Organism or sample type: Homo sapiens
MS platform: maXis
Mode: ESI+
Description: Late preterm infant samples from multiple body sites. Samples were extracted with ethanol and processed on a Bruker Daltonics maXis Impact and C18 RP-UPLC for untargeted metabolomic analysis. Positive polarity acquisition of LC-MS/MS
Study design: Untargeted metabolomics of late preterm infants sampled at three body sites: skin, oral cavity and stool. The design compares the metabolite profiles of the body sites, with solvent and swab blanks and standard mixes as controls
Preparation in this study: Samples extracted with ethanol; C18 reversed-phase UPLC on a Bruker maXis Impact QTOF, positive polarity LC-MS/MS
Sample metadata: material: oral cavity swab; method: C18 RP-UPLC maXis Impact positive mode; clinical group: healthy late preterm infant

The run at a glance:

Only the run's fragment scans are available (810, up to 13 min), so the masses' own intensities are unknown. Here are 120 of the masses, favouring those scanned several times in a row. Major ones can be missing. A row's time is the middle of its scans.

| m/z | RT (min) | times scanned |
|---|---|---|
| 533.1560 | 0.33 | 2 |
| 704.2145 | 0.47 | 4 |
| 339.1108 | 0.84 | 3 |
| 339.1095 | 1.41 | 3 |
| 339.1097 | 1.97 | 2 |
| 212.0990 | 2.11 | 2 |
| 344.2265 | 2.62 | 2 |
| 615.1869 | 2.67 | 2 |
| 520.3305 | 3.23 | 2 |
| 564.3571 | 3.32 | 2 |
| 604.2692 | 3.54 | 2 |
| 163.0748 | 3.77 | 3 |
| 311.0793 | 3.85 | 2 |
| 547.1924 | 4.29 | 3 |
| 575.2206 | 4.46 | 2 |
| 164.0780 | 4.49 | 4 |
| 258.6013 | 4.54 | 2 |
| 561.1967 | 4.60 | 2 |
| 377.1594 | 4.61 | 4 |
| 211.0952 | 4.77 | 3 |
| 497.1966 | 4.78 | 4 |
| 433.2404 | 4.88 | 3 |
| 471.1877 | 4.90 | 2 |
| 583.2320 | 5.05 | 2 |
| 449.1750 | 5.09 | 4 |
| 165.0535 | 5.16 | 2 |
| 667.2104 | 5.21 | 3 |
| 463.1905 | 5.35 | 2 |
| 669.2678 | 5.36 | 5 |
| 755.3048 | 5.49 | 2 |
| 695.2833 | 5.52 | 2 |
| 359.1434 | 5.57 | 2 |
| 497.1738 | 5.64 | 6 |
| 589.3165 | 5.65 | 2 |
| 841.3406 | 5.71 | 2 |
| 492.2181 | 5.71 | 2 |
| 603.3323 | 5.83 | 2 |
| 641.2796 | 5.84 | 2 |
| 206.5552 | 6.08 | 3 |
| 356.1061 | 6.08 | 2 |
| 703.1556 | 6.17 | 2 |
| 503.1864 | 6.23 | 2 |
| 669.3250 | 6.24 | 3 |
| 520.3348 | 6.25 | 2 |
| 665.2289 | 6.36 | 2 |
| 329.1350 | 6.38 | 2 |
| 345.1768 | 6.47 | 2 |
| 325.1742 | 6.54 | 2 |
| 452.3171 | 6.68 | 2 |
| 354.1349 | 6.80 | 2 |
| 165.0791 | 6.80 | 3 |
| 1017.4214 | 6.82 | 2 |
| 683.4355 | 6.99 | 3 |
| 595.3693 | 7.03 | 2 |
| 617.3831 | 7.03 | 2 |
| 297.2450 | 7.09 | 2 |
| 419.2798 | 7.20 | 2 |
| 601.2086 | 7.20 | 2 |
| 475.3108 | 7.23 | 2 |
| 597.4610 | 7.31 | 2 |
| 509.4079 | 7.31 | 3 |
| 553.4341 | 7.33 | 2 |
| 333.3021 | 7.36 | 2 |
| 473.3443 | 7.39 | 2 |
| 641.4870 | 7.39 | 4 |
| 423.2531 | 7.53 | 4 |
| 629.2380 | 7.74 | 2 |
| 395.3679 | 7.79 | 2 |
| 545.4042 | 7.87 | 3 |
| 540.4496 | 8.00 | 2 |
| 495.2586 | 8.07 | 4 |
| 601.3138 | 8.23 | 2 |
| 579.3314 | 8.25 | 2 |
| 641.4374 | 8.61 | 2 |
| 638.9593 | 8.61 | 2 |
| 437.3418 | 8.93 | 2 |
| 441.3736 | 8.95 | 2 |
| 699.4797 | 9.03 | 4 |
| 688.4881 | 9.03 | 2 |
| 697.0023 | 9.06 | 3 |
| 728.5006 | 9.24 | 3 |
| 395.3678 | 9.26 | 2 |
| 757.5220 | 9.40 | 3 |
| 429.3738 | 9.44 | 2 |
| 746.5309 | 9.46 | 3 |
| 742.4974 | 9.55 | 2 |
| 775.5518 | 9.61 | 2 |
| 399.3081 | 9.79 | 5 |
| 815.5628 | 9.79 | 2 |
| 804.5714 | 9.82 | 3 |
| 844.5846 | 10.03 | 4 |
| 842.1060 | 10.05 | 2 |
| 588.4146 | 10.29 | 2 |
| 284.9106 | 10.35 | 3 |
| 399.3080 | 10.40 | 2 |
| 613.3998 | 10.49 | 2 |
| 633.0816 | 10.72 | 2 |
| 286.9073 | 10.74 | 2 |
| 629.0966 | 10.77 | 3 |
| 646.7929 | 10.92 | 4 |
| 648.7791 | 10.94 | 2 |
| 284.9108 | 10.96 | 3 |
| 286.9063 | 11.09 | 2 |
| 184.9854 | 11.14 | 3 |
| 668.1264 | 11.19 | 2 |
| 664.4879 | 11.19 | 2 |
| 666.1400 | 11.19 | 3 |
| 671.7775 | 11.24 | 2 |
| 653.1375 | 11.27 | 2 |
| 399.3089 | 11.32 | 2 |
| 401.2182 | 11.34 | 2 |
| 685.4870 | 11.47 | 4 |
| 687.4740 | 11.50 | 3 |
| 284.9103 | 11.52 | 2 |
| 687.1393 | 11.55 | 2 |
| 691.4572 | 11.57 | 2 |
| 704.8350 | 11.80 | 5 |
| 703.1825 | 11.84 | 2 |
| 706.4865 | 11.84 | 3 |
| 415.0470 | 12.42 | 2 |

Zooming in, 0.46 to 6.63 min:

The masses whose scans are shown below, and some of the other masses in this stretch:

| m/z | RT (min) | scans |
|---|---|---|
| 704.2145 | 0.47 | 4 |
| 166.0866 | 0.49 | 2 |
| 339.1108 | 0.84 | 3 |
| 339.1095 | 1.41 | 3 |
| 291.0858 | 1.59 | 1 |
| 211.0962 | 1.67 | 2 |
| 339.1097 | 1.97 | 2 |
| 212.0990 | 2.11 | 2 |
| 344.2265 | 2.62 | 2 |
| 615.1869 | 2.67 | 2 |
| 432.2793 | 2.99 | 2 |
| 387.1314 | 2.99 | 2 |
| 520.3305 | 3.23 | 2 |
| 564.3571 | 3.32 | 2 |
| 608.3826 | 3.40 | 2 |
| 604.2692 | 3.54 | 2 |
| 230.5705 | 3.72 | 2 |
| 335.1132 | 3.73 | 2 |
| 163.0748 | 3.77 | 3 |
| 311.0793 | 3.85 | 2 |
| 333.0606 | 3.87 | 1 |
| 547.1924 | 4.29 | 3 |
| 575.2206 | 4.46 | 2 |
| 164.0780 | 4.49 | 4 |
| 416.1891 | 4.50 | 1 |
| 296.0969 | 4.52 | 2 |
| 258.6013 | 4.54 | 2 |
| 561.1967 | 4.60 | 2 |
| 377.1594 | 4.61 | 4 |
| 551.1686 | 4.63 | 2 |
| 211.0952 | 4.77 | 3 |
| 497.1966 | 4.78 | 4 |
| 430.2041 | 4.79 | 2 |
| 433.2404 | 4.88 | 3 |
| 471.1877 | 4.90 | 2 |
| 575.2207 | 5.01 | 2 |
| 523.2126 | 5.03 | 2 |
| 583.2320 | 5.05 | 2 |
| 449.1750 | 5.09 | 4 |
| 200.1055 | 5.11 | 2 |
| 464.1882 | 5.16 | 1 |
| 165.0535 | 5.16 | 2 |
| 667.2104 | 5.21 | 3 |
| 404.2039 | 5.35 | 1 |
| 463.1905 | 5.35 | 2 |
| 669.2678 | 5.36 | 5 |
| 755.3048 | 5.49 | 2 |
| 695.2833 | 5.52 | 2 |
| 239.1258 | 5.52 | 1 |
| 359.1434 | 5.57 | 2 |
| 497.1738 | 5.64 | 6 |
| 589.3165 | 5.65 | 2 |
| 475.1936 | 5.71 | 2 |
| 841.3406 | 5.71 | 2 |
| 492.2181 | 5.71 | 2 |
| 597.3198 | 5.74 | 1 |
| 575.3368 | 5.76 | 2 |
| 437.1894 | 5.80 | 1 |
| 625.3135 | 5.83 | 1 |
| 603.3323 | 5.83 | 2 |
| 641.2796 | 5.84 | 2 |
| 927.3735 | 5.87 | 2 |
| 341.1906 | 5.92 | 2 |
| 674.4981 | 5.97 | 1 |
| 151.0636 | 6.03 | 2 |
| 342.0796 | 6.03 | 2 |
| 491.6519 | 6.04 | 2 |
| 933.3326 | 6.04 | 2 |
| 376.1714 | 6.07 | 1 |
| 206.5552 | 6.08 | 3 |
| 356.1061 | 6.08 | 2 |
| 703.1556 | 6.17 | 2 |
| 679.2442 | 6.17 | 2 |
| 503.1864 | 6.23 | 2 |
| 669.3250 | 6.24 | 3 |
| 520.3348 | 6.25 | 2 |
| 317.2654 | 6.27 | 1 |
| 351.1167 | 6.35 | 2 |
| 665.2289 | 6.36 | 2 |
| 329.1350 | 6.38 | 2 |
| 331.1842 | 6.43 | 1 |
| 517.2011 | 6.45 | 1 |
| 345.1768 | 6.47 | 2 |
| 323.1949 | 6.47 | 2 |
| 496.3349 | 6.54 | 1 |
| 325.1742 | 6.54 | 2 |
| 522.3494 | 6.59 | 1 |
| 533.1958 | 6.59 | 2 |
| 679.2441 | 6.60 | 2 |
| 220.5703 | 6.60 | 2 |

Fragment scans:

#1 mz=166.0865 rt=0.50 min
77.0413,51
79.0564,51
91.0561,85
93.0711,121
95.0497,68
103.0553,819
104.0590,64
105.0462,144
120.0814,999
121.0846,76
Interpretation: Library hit: Phenylalanine; C9H11NO2; [M+H]+; O=C(O)C(N)Cc1ccccc1.
Annotated peaks:
91.0561: C7H7+ benzyl/tropylium
93.0711: C7H9+ (*Cc1ccccc1)
95.0497: C6H7O+ loss of C3H5NO
103.0553: C8H7+ loss of CH5NO2
120.0814: C8H10N+ phenylalanine immonium

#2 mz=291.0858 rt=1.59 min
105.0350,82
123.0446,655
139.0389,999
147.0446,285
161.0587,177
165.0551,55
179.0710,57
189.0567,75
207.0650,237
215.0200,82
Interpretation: Putatively epicatechin (C15H14O6, [M+H]+): Oc1cc(O)c2c(c1)OC(c1ccc(O)c(O)c1)C(O)C2 The spectrum does not separate it from 3`,4,4`,5,7-Pentahydroxyflavan (Oc1cc(O)c2c(c1)OC(c1ccc(O)c(O)c1)CC2O).
Annotated peaks:
123.0446: C7H7O2+
139.0389: C7H7O3+
147.0446: C9H7O2+
161.0587: C10H9O2+
165.0551: C9H9O3+
179.0710: C10H11O3+
189.0567: C11H9O3+
207.0650: C11H11O4+ loss of C4H4O2

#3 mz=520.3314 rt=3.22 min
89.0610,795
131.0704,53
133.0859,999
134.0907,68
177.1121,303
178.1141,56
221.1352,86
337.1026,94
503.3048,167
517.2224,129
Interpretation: undecaethylene glycol, OCCOCCOCCOCCOCCOCCOCCOCCOCCOCCOCCO; C22H46O12, [M+NH4]+. No standard was run. (p = 0.93). Class: Organooxygen compounds.
Structure candidates for C22H46O12 [M+NH4]+, most likely first:
undecaethylene glycol, OCCOCCOCCOCCOCCOCCOCCOCCOCCOCCOCCO, p=0.93
none of these, p=0.07
Annotated peaks:
89.0610: C4H9O2+ (*CCOCCO)
131.0704: C6H11O3+
133.0859: C6H13O3+ (*CCOCCOCCO)
177.1121: C8H17O4+ (*CCOCCOCCOCCO)
221.1352: C17H17+
503.3048: C22H47O12+ loss of NH3

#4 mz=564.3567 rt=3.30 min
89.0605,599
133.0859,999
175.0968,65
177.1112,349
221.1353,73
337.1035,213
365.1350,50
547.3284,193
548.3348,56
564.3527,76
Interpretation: Level 3: C24H50O13 | [M+NH4]+ | dodecaethylene glycol or isomer | O(CCO)CCOCCOCCOCCOCCOCCOCCOCCOCCOCCOCCO. Class: Organic oxygen compounds > Organooxygen compounds.
Annotated peaks:
89.0605: C4H9O2+
133.0859: C6H13O3+
175.0968: C8H15O4+
177.1112: C8H17O4+
221.1353: C17H17+
547.3284: C24H51O13+ loss of NH3
548.3348: C23H50NO13+ loss of CH4

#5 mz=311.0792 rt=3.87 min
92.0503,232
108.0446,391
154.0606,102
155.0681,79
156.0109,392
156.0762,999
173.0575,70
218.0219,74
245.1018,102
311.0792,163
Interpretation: The ion is C12H15N4O4S+. (p = 1.00). Class: Benzene and substituted derivatives.
Annotated peaks:
92.0503: C6H6N+
108.0446: C6H6NO+
154.0606: C6H8N3O2+
156.0109: C6H6NO2S+
156.0762: C6H10N3O2+
173.0575: C6H9N2O4+
245.1018: C12H13N4O2+ loss of H2O2S
311.0792: precursor

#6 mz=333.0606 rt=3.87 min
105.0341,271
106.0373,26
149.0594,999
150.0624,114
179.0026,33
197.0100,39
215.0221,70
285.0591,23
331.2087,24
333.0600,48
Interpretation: Likely Sulfadimethoxine, COc1cc(NS(=O)(=O)c2ccc(N)cc2)nc(OC)n1 (C12H14N4O4S, [M+Na]+). This ion alone may not settle the call. (p = 0.72).
Annotated peaks:
105.0341: C7H5O+
333.0600: precursor

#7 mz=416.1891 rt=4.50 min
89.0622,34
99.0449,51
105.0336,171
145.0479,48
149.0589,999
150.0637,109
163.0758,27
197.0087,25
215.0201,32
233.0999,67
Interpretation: C19H30NO9+; most likely C19H26O9 as [M+NH4]+. No structure assigned. (p = 0.96). Class: Benzene and substituted derivatives.
Structure candidates for C19H26O9 [M+NH4]+, most likely first:
O=C(CCC(=O)OCCOCCOC(=O)c1ccccc1)OCCOCCO (in silico), p=0.21
none of these, p=0.79
Annotated peaks:
99.0449: C5H7O2+
105.0336: C7H5O+
145.0479: C6H9O4+
149.0589: C9H9O2+
233.0999: C10H17O6+

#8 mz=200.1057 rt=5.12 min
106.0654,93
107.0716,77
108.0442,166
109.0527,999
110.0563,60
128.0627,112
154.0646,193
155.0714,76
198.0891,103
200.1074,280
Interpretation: C13H14NO+; most likely C13H13NO as [M+H]+. No structure assigned. (p = 0.96).
Annotated peaks:
106.0654: C7H8N+ loss of C6H6O
108.0442: C6H6NO+ loss of C7H8
154.0646: C11H8N+ loss of C2H6O
200.1074: precursor

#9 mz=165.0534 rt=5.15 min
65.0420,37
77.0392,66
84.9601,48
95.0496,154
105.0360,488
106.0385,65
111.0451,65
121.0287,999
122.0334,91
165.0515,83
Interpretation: The ion is C9H9O3+. (p = 0.99).
Annotated peaks:
77.0392: C6H5+ loss of C3H4O3
95.0496: C6H7O+ loss of C3H2O2
111.0451: C6H7O2+ loss of C3H2O
121.0287: C7H5O2+ loss of C2H4O

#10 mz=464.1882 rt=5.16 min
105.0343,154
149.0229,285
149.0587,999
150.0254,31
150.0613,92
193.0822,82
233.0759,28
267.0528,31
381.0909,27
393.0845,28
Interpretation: C23H30NO9+; most likely C23H26O9 as [M+NH4]+. No structure assigned. (p = 0.97). Class: Benzene and substituted derivatives.
Structure candidates for C23H26O9 [M+NH4]+, most likely first:
O=C(OCCOCCOC(=O)c1ccccc1C(=O)OCCOCCO)c1ccccc1 (in silico), p=0.23
none of these, p=0.77
Annotated peaks:
105.0343: C7H5O+
149.0229: C8H5O3+
149.0587: C9H9O2+

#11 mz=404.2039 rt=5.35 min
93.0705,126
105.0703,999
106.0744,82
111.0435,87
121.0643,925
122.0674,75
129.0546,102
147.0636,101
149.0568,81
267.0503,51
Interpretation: C22H30NO6+; most likely C22H26O6 as [M+NH4]+. No structure assigned. (p = 0.94).
Structure candidates for C22H26O6 [M+NH4]+, most likely first:
Cc1ccc(C2OC3COC(c4ccc(C)cc4)OC3C(C(O)CO)O2)cc1, p=0.47
Cc1ccc(C2OCC(C(O)C(O)C3COC(c4ccc(C)cc4)O3)O2)cc1, p=0.09
Cc1ccccc1C1OC2COC(c3ccccc3C)OC2C(C(O)CO)O1, p=0.04
Cc1ccc(C2OCC(C3OC(c4ccc(C)cc4)OC3C(O)CO)O2)cc1, p=0.03
none of these, p=0.37
Annotated peaks:
93.0705: C7H9+
105.0703: C8H9+
111.0435: C6H7O2+
121.0643: C8H9O+
129.0546: C6H9O3+
147.0636: C6H11O4+

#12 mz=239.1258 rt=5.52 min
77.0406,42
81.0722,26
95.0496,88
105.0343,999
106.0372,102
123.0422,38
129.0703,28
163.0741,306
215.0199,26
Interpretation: C13H19O4+; most likely C13H18O4 as [M+H]+. No structure assigned. (p = 0.96).
Annotated peaks:
95.0496: C6H7O+
105.0343: C7H5O+
163.0741: C10H11O2+ loss of C3H8O2

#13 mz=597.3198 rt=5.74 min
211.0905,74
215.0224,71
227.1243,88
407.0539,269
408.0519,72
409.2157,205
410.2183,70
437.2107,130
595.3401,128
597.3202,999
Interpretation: The ion is C29H50NaO11+. A better scan would help confirm this.

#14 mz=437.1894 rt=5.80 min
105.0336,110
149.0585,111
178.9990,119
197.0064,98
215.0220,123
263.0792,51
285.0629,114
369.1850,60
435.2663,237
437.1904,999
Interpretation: Ion formula probably C24H30NaO6+. A better scan would help confirm this.

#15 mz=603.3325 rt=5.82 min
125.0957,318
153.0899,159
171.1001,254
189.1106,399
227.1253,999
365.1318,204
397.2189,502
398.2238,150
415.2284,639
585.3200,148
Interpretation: Ion formula probably C30H51O12+. This ion alone may not settle the call. (p = 0.89).
Annotated peaks:
125.0957: C8H13O+
153.0899: C9H13O2+
171.1001: C9H15O3+
189.1106: C9H17O4+
397.2189: C21H33O7+
415.2284: C21H35O8+

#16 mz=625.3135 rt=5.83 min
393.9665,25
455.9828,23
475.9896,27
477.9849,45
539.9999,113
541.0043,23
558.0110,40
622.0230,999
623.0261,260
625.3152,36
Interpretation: Ion formula probably C30H50NaO12+. A better scan would help confirm this. Much of the strong signal is not assigned to this ion.

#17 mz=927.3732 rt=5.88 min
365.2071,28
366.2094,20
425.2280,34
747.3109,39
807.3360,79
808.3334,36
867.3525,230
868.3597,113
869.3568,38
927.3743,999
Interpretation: Losses from the precursor: C2H4O2 to 867.3525, C6H12O6 to 747.3109. No formula scored well. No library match.

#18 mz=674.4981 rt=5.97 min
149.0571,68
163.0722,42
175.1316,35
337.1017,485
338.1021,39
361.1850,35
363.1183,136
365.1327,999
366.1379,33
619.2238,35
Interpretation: Ion formula probably C33H72NO12+.

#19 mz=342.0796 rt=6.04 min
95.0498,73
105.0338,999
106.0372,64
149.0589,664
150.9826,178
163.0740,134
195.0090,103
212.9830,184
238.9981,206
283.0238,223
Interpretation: Reads as calcium adduct ion (CaC17H19N2OCl+). (p = 0.55)

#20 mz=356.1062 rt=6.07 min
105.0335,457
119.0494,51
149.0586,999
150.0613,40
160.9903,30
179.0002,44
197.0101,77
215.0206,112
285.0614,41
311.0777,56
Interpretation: Formula candidates: C15H19FN3O4S+ 0.55. If right, neutral C15H18FN3O4S, [M+H]+. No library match.

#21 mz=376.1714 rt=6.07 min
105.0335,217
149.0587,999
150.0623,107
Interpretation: Likely Triethylene glycol dibenzoate, O=C(OCCOCCOCCOC(=O)c1ccccc1)c1ccccc1 (C20H22O6, [M+NH4]+). (p = 0.88). Class: Benzene and substituted derivatives. A better scan would help confirm this.
Structure candidates for C20H22O6 [M+NH4]+, most likely first:
Triethylene glycol dibenzoate, O=C(OCCOCCOCCOC(=O)c1ccccc1)c1ccccc1, p=0.88
none of these, p=0.12
Annotated peaks:
105.0335: C7H5O+ benzoyl
149.0587: C9H9O2+ (*CCOC(=O)c1ccccc1)

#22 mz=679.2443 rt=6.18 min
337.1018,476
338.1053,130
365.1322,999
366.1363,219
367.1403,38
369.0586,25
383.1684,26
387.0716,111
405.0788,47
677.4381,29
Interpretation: Ion formula probably C38H40NaO10+. This ion alone may not settle the call. (p = 0.58)

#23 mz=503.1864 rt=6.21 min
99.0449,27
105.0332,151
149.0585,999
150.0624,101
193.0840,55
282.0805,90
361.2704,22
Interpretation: C26H31O10+; most likely C26H30O10 as [M+H]+. No structure assigned. A better scan would help confirm this. (p = 0.87).
Structure candidates for C26H30O10 [M+H]+, most likely first:
O=C(CCC(=O)OCCOCCOC(=O)c1ccccc1)OCCOCCOC(=O)c1ccccc1 (in silico), p=0.18
none of these, p=0.82
Annotated peaks:
105.0332: C7H5O+
149.0585: C9H9O2+
193.0840: C11H13O3+

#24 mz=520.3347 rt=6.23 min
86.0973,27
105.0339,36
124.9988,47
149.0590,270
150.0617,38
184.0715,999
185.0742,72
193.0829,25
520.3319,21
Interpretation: C26H51NO7P+; most likely C26H50NO7P as [M+H]+. No structure assigned. (p = 0.89). Class: Glycerophospholipids. A better scan would help confirm this.
Annotated peaks:
124.9988: C2H6O4P+
149.0590: C9H9O2+
184.0715: C5H15NO4P+

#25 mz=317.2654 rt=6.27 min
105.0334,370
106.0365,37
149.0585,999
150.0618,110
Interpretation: The ion is C18H37O4+. A better scan would help confirm this.

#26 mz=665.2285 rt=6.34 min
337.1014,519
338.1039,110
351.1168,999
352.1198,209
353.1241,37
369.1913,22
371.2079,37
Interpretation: Formula candidates: C28H41O18+ 0.47. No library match.

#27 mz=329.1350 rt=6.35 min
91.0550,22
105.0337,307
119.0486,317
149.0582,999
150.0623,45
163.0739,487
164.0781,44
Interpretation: C19H21O5+; most likely C19H20O5 as [M+H]+. No structure assigned. A better scan would help confirm this. (p = 0.74).
Structure candidates for C19H20O5 [M+H]+, most likely first:
2-(2-benzoyloxyethoxy)ethyl 4-methylbenzoate, Cc1ccc(C(=O)OCCOCCOC(=O)c2ccccc2)cc1, p=0.43
none of these, p=0.57
Annotated peaks:
105.0337: C7H5O+
119.0486: C8H7O+
149.0582: C9H9O2+
163.0739: C10H11O2+

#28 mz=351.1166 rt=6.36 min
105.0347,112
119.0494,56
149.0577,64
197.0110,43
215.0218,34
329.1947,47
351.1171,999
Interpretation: Appears at about the same time as scan 27, and the two masses fit one molecule, C19H20O5, as [M+H]+ there and [M+Na]+ here. [M+Na]+ of C19H20O5; best candidate, uncertain: 2-(2-benzoyloxyethoxy)ethyl 4-methylbenzoate, Cc1ccc(C(=O)OCCOCCOC(=O)c2ccccc2)cc1. (p = 0.50). Class: Benzene and substituted derivatives. This ion alone may not settle the call.
Annotated peaks:
105.0347: C7H5O+
119.0494: C8H7O+
149.0577: C7H10NaO2+
351.1171: precursor

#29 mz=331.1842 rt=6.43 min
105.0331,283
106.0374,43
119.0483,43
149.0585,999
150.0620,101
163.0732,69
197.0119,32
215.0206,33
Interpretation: [M+Na]+ of C18H28O4; best candidate, uncertain: 2-(2-heptoxyethoxy)ethyl benzoate, CCCCCCCOCCOCCOC(=O)c1ccccc1. (p = 0.58).
Structure candidates for C18H28O4 [M+Na]+, most likely first:
2-(2-heptoxyethoxy)ethyl benzoate, CCCCCCCOCCOCCOC(=O)c1ccccc1, p=0.58
none of these, p=0.42
Annotated peaks:
163.0732: C8H12NaO2+

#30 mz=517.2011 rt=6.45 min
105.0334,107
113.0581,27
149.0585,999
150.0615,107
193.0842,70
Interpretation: Ion formula probably C27H33O10+. This ion alone may not settle the call. (p = 0.55).
Annotated peaks:
105.0334: C7H5O+
149.0585: C9H9O2+
193.0842: C11H13O3+

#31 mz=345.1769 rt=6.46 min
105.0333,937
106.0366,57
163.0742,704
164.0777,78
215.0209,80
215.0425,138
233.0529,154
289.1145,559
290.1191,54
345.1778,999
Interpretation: Ion formula probably C15H31NaO5P+. (p = 0.73). Class: Organic phosphonic acids and derivatives. A better scan would help confirm this.
Structure candidates for C15H31O5P [M+Na]+, most likely first:
butyl 3-dibutoxyphosphorylpropanoate, CCCCOC(=O)CCP(=O)(OCCCC)OCCCC, p=0.29
butyl 2-dibutoxyphosphorylpropanoate, CCCCOC(=O)C(C)P(=O)(OCCCC)OCCCC, p=0.04
none of these, p=0.67
Annotated peaks:
105.0333: C7H5O+
215.0425: C7H13NaO4P+
233.0529: C7H15NaO5P+
345.1778: precursor

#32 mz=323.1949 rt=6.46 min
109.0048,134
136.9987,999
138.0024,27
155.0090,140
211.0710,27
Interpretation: Ion formula probably C15H32O5P+. A better scan would help confirm this. (p = 0.68).
Structure candidates for C15H31O5P [M+H]+, most likely first:
butyl 3-dibutoxyphosphorylpropanoate, CCCCOC(=O)CCP(=O)(OCCCC)OCCCC, p=0.31
none of these, p=0.69
Annotated peaks:
109.0048: C2H6O3P+
136.9987: C3H6O4P+
155.0090: C3H8O5P+

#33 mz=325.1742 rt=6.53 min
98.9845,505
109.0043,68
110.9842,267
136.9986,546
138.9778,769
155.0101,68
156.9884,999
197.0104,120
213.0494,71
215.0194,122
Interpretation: C14H30O6P+; most likely C14H29O6P as [M+H]+. No structure assigned. A better scan would help confirm this. (p = 0.71).
Annotated peaks:
98.9845: H4O4P+
109.0043: C2H6O3P+
110.9842: CH4O4P+
136.9986: C3H6O4P+
138.9778: C2H4O5P+
155.0101: C3H8O5P+
156.9884: C2H6O6P+

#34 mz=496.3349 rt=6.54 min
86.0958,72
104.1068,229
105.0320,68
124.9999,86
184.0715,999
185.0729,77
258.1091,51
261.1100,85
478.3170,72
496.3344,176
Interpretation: C24H50NO7P, [M+H]+: LPC 16:0 or an isomer (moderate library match). Compound class: lysophosphatidylcholine.
Annotated peaks:
86.0958: C5H12N+
104.1068: C5H14NO+
124.9999: C2H6O4P+
184.0715: C5H15NO4P+
258.1091: C8H21NO6P+

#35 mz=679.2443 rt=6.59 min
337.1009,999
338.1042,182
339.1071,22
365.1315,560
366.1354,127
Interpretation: Ion formula probably C38H40NaO10+. This ion alone may not settle the call. (p = 0.60)

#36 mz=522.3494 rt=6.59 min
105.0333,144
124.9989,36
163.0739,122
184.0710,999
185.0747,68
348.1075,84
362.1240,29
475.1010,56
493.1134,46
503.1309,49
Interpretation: The ion is C26H53NO7P+. A better scan would help confirm this.

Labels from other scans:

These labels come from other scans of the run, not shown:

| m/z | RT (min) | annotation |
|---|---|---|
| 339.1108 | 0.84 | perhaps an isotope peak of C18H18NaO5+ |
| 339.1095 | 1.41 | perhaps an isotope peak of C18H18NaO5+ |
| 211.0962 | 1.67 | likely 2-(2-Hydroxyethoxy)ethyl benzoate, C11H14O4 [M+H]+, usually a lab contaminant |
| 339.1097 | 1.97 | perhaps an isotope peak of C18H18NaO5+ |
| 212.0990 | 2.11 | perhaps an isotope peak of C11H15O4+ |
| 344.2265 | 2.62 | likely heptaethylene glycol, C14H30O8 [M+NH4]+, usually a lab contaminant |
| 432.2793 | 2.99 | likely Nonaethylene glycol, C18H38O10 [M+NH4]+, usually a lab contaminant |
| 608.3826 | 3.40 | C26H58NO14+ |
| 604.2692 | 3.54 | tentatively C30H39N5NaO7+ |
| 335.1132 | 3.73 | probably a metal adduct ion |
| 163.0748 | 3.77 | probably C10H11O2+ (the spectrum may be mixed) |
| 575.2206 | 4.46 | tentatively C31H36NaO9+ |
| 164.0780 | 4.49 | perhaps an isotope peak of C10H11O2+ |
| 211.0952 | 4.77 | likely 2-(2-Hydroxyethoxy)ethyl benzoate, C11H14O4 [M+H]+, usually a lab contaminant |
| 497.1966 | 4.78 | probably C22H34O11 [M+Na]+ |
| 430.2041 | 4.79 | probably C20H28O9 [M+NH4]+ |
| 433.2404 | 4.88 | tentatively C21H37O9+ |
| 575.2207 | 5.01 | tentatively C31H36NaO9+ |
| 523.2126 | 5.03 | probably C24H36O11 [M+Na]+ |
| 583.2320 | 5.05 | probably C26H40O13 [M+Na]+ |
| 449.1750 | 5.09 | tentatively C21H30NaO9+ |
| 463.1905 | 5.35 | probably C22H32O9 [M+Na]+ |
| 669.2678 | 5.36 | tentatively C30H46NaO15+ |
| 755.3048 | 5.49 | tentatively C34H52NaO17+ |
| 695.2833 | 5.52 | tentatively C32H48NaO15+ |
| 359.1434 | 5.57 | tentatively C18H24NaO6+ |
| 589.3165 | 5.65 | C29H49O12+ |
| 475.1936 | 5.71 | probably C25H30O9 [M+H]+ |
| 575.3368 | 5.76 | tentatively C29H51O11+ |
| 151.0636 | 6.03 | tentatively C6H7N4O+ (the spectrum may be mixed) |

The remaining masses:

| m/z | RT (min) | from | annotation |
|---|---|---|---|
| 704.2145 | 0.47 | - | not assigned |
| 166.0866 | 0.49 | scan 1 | putatively Phenylalanine, C9H11NO2 [M+H]+ |
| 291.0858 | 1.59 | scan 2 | putatively epicatechin or an isomer, C15H14O6 [M+H]+ |
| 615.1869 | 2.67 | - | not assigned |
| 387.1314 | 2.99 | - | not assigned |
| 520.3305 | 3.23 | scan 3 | undecaethylene glycol, C22H46O12 [M+NH4]+, usually a lab contaminant |
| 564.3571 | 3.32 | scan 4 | tentatively dodecaethylene glycol or an isomer, C24H50O13 [M+NH4]+, usually a lab contaminant |
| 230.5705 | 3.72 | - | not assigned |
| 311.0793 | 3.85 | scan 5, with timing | probably [M+H]+ of the molecule that gives 333.0606 (likely Sulfadimethoxine), often an added standard |
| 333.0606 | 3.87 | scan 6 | likely Sulfadimethoxine, C12H14N4O4S [M+Na]+, often an added standard |
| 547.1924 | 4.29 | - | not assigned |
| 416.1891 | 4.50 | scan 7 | probably C19H26O9 [M+NH4]+ |
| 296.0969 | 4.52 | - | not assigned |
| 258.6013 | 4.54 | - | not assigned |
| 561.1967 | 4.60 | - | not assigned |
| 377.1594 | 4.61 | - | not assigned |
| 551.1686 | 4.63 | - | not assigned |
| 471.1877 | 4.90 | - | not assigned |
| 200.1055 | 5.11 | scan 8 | probably C13H13NO [M+H]+ |
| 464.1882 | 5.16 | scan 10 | probably C23H26O9 [M+NH4]+ |
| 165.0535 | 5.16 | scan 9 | C9H9O3+ |
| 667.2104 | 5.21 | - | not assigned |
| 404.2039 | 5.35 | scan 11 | probably C22H26O6 [M+NH4]+ |
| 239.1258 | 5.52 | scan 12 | probably C13H18O4 [M+H]+ |
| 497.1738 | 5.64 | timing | probably [M+Na]+ of the molecule that gives 475.1936 (C25H30O9) |
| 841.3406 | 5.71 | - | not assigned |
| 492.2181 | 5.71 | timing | probably [M+NH4]+ of the molecule that gives 475.1936 (C25H30O9) |
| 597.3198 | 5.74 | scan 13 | probably C29H50NaO11+ |
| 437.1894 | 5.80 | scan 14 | tentatively C24H30NaO6+ |
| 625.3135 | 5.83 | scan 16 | tentatively C30H50NaO12+ (the spectrum may be mixed) |
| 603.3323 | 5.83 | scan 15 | tentatively C30H51O12+ |
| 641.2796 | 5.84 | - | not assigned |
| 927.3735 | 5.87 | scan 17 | not assigned |
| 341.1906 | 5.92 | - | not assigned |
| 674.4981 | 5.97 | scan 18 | tentatively C33H72NO12+ |
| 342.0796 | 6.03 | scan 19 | probably a calcium adduct ion |
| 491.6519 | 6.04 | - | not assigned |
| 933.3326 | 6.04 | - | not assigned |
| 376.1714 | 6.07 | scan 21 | likely Triethylene glycol dibenzoate, C20H22O6 [M+NH4]+, usually a lab contaminant |
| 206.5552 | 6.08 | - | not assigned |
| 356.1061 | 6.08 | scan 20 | not assigned |
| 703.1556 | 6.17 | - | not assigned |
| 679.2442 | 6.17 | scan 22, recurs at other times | tentatively C38H40NaO10+ (perhaps background, or a peak's tail) |
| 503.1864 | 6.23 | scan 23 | probably C26H30O10 [M+H]+ |
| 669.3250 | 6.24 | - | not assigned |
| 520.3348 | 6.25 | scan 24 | probably C26H50NO7P [M+H]+ |
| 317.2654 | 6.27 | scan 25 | probably C18H37O4+ |
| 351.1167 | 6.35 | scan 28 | tentatively 2-(2-benzoyloxyethoxy)ethyl 4-methylbenzoate, C19H20O5 [M+Na]+, usually a lab contaminant |
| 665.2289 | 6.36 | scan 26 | not assigned |
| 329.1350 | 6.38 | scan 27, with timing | probably [M+H]+ of the molecule that gives 351.1167 (tentatively 2-(2-benzoyloxyethoxy)ethyl 4-methylbenzoate), usually a lab contaminant |
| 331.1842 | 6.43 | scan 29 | tentatively 2-(2-heptoxyethoxy)ethyl benzoate, C18H28O4 [M+Na]+, usually a lab contaminant |
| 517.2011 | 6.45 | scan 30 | tentatively C27H33O10+ |
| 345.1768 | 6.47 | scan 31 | tentatively C15H31NaO5P+ |
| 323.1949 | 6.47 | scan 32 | tentatively C15H32O5P+ |
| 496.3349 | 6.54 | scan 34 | tentatively LPC 16:0 or an isomer, C24H50NO7P [M+H]+ |
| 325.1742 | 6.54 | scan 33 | probably C14H29O6P [M+H]+ |
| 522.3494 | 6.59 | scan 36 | probably C26H53NO7P+ |
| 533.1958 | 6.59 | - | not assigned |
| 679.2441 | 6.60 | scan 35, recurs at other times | tentatively C38H40NaO10+ (perhaps background, or a peak's tail) |
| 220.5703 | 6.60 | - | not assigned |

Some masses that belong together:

- At 3.87 min, 2 masses probably come from one molecule, likely Sulfadimethoxine (C12H14N4O4S), often an added standard: 333.0606 [M+Na]+ and 311.0793 [M+H]+.
- At 5.71 min, 3 masses probably come from one molecule, C25H30O9: 475.1936 [M+H]+, 497.1738 [M+Na]+ and 492.2181 [M+NH4]+.
- At 6.35 min, 2 masses probably come from one molecule, tentatively 2-(2-benzoyloxyethoxy)ethyl 4-methylbenzoate (C19H20O5), usually a lab contaminant: 351.1167 [M+Na]+ and 329.1350 [M+H]+.